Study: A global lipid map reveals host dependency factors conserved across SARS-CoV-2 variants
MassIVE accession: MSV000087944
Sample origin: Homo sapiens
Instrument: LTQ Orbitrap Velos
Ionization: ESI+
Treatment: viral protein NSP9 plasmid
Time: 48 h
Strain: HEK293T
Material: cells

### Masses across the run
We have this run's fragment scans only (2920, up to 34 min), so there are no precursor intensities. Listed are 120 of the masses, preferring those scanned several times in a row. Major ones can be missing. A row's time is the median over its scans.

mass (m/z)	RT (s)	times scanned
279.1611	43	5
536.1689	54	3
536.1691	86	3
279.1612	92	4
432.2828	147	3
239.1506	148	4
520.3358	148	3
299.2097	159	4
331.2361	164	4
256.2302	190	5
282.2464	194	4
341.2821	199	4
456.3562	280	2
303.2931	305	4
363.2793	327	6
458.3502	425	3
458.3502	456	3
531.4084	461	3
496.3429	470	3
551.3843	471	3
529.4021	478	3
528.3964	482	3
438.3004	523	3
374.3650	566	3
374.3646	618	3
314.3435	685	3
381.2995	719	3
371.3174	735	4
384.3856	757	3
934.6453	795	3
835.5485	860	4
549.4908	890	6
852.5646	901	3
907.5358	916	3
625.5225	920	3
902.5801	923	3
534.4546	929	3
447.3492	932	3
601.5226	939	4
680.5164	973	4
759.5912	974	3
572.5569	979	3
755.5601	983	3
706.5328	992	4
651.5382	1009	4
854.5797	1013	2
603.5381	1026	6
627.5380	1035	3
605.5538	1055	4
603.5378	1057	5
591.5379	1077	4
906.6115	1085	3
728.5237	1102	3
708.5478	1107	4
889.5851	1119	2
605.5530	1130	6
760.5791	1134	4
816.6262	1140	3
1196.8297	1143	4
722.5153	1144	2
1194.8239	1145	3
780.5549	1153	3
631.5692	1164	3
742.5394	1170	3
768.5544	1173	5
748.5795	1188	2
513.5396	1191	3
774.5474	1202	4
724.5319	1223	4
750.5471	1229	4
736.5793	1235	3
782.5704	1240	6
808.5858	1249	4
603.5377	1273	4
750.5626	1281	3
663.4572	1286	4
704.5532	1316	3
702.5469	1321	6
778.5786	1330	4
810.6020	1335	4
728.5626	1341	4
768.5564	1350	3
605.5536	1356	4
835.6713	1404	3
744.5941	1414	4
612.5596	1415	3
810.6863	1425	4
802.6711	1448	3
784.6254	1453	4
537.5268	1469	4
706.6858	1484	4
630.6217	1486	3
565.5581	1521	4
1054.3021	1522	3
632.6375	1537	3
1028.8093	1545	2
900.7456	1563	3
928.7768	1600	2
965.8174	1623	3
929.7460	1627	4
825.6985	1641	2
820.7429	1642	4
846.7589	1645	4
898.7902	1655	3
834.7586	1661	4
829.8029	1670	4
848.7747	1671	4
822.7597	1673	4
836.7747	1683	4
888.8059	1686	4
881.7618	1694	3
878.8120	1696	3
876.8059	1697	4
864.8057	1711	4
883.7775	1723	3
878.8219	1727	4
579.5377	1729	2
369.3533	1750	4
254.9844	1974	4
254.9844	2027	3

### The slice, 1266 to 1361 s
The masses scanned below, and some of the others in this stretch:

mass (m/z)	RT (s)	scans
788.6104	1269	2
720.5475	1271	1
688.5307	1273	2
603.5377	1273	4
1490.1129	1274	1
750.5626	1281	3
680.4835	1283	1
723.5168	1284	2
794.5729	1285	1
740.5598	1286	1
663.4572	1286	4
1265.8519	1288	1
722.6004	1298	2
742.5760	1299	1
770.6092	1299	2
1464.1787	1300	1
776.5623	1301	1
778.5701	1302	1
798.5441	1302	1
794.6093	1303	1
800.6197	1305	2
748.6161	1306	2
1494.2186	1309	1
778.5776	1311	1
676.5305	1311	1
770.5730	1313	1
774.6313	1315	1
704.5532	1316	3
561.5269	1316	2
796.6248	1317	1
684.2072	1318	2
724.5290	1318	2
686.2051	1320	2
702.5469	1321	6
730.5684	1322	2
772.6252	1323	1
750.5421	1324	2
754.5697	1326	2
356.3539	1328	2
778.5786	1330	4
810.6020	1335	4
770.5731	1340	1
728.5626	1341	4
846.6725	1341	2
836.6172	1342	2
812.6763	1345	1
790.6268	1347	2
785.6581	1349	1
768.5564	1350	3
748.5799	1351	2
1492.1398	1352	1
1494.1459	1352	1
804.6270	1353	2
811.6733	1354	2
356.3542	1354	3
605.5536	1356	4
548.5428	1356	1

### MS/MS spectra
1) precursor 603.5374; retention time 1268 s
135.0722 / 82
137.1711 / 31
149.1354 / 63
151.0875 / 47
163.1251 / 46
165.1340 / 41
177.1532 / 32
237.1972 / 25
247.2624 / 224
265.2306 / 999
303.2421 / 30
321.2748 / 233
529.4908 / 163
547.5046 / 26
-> Ion formula probably C39H71O4+. This scan alone may not settle the call. Some main peaks are unassigned, so the spectrum may be mixed.

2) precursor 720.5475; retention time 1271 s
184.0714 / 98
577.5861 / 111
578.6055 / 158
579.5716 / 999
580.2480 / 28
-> Ion formula probably C39H77NO8P+. What was isolated is the M+2 isotope of that ion.

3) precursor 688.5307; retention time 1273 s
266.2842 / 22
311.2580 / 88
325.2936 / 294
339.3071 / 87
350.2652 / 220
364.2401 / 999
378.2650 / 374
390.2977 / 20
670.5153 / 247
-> Ion formula probably C38H75NO7P+. This scan alone may not settle the call. (p = 0.72)

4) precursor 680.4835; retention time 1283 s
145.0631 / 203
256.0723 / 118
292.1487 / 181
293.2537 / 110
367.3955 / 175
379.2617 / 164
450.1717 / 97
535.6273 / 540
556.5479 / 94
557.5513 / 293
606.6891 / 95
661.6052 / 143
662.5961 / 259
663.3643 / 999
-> Composition C42H67NO4P+; not identified further. This ion alone may not settle the call. Some main peaks are unassigned, so the spectrum may be mixed.

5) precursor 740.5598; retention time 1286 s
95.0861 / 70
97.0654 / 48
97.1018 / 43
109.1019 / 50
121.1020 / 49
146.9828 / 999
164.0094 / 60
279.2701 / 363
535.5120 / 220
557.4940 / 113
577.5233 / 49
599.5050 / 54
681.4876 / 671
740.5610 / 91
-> Ion C40H80NNaO7P+, likely [M+Na]+ of C40H80NO7P; structure open. (p = 0.88)

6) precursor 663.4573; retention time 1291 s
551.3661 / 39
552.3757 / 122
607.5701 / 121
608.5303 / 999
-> Composition C42H64O4P+; not identified further. This scan alone may not settle the call. Some main peaks are unassigned, so the spectrum may be mixed.

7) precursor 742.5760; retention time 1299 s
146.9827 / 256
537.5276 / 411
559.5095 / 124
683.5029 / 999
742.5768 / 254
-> Ion C40H82NNaO7P+, likely [M+Na]+ of C40H82NO7P; structure open. (p = 0.95)

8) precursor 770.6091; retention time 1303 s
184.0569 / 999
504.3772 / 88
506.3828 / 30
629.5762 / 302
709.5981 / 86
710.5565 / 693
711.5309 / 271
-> Ion formula probably C44H85NO7P+. This scan alone may not settle the call.

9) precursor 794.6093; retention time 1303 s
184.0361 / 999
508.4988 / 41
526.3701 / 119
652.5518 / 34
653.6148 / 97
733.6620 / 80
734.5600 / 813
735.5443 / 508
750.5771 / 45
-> Ion formula probably C46H85NO7P+.

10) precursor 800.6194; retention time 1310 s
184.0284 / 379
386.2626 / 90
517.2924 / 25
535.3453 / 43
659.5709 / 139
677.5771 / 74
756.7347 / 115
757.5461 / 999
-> Ion formula probably C45H87NO8P+. Some main peaks are unassigned, so the spectrum may be mixed.

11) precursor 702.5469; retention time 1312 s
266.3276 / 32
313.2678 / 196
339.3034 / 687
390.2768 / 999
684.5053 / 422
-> Composition C39H77NO7P+; not identified further. This scan alone may not settle the call.

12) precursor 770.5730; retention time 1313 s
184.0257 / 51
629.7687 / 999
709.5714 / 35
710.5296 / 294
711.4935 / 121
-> Ion formula probably C43H81NO8P+. Some main peaks are unassigned, so the spectrum may be mixed.

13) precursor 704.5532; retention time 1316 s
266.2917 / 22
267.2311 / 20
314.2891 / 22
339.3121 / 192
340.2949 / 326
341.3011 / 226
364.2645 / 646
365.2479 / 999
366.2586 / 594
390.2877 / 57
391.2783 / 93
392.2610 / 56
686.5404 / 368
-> A weak lead: PE O-34:2, C39H76NO7P, [M+H]+. What was isolated is the M+2 isotope of that ion. (p = 0.66)

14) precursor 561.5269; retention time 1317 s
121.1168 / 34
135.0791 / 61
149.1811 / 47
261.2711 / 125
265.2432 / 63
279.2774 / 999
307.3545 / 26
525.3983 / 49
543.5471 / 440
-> Ion formula probably C37H69O3+. This scan alone may not settle the call. Some main peaks are unassigned, so the spectrum may be mixed.

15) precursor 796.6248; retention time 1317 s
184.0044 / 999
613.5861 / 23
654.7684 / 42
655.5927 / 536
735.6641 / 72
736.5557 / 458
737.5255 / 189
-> Ion formula probably C46H87NO7P+. This scan alone may not settle the call.

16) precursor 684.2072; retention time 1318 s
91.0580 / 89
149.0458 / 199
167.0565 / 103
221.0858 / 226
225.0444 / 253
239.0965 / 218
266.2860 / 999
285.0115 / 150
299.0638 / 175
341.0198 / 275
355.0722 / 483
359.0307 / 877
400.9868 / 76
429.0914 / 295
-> Reads as siloxane background ion. (p = 0.95)

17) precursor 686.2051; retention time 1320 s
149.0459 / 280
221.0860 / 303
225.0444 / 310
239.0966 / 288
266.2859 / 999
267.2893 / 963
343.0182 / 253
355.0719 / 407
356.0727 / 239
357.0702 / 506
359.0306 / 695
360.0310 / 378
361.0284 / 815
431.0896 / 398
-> Reads as siloxane background ion. (p = 0.95)

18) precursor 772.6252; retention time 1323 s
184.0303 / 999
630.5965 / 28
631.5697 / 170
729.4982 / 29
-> Composition C44H87NO7P+; not identified further. This scan alone may not settle the call. (p = 0.95)

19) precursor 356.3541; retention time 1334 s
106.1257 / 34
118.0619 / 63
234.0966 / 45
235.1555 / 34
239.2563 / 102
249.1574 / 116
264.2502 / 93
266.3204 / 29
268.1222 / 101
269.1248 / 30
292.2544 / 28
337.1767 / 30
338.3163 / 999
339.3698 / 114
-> Ion formula probably C22H46NO2+.

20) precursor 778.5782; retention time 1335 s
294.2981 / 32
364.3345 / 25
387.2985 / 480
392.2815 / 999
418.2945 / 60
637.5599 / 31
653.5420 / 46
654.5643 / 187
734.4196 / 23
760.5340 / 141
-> Ion formula probably C45H81NO7P+. (p = 0.68)

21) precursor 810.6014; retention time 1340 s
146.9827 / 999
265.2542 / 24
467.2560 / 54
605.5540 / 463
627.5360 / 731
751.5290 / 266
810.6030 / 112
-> Composition C44H86NNaO8P+; not identified further. This scan alone may not settle the call. (p = 0.90)

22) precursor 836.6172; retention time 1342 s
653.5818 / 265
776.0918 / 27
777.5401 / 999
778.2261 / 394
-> Ion formula probably C46H88NNaO8P+. This scan alone may not settle the call.

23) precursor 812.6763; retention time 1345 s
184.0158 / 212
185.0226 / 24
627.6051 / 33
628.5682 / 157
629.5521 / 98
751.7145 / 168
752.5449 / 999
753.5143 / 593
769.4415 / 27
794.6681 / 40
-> Ion formula probably C47H92N2O6P+. What was isolated is the M+1 isotope of that ion.

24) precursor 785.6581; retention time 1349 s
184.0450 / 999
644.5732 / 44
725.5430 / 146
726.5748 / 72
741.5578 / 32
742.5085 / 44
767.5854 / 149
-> A weak lead: SM 40:2;O2, C45H89N2O6P, [M+H]+. (p = 0.70)

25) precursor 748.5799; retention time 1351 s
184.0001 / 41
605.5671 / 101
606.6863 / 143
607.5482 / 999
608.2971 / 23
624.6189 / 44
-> A weak lead: PE 36:1, C41H80NO8P, [M+H]+. What was isolated is the M+2 isotope of that ion. (p = 0.59)

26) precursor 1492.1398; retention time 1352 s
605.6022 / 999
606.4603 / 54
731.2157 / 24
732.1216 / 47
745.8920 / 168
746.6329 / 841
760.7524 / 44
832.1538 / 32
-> Ion formula probably C82H161N2O16P2+. This ion alone may not settle the call. Some main peaks are unassigned, so the spectrum may be mixed.

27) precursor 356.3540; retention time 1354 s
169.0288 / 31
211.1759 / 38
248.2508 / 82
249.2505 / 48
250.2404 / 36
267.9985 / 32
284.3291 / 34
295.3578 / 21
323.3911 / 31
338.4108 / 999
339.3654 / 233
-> Composition C22H46NO2+; not identified further. Some main peaks are unassigned, so the spectrum may be mixed.

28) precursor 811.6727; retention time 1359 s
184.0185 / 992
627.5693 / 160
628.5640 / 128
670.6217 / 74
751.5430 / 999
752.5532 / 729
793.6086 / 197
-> Ion formula probably C47H92N2O6P+. This scan alone may not settle the call. Some main peaks are unassigned, so the spectrum may be mixed.

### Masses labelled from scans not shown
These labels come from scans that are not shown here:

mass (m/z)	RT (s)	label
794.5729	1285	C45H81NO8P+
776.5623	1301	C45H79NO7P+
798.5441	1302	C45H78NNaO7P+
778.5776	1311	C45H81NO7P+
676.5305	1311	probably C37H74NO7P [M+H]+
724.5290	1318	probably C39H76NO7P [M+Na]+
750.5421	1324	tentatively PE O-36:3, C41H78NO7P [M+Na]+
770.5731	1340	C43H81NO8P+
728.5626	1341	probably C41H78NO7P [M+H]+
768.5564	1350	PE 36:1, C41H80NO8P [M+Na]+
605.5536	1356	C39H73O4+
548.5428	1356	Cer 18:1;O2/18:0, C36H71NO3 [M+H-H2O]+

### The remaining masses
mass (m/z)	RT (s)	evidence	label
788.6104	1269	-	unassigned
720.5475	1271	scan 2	perhaps an isotope peak of C39H77NO8P+
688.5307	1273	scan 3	tentatively C38H75NO7P+
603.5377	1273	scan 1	tentatively C39H71O4+ (the spectrum may be mixed)
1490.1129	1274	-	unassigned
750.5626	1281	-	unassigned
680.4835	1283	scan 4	probably C42H67NO4P+ (the spectrum may be mixed)
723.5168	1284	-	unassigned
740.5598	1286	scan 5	probably C40H80NO7P [M+Na]+
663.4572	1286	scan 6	probably C42H64O4P+ (the spectrum may be mixed)
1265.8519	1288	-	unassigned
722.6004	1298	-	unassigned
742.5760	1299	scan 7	probably C40H82NO7P [M+Na]+
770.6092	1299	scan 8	tentatively C44H85NO7P+
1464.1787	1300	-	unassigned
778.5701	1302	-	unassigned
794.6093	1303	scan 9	tentatively C46H85NO7P+
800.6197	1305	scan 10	tentatively C45H87NO8P+ (the spectrum may be mixed)
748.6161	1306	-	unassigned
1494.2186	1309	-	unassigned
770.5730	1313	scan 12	tentatively C43H81NO8P+ (the spectrum may be mixed)
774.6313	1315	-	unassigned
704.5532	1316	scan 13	perhaps an isotope peak of C39H77NO7P+
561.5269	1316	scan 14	tentatively C37H69O3+ (the spectrum may be mixed)
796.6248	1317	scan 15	tentatively C46H87NO7P+
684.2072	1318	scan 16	probably a siloxane background ion
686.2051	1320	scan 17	probably a siloxane background ion
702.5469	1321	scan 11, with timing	probably [M+H]+ of the molecule that gives 724.5290 (C39H76NO7P)
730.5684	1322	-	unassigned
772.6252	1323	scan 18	probably C44H87NO7P+
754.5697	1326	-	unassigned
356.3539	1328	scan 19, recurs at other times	tentatively C22H46NO2+ (perhaps background, or a peak's tail)
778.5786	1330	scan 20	tentatively C45H81NO7P+
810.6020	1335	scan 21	probably C44H86NNaO8P+
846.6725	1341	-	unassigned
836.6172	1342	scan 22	tentatively C46H88NNaO8P+
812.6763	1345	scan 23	perhaps an isotope peak of C47H92N2O6P+
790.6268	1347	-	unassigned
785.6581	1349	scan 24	tentatively SM 40:2;O2, C45H89N2O6P [M+H]+
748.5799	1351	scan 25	perhaps an isotope peak of C41H81NO8P+
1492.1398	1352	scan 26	tentatively C82H161N2O16P2+ (the spectrum may be mixed)
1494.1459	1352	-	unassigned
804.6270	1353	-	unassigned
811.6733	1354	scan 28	tentatively C47H92N2O6P+ (the spectrum may be mixed)
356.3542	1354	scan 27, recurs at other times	probably C22H46NO2+ (the spectrum may be mixed) (perhaps background, or a peak's tail)

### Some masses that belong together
- At 1318 s, 2 masses probably come from one molecule, C39H76NO7P: 724.5290 [M+Na]+ and 702.5469 [M+H]+.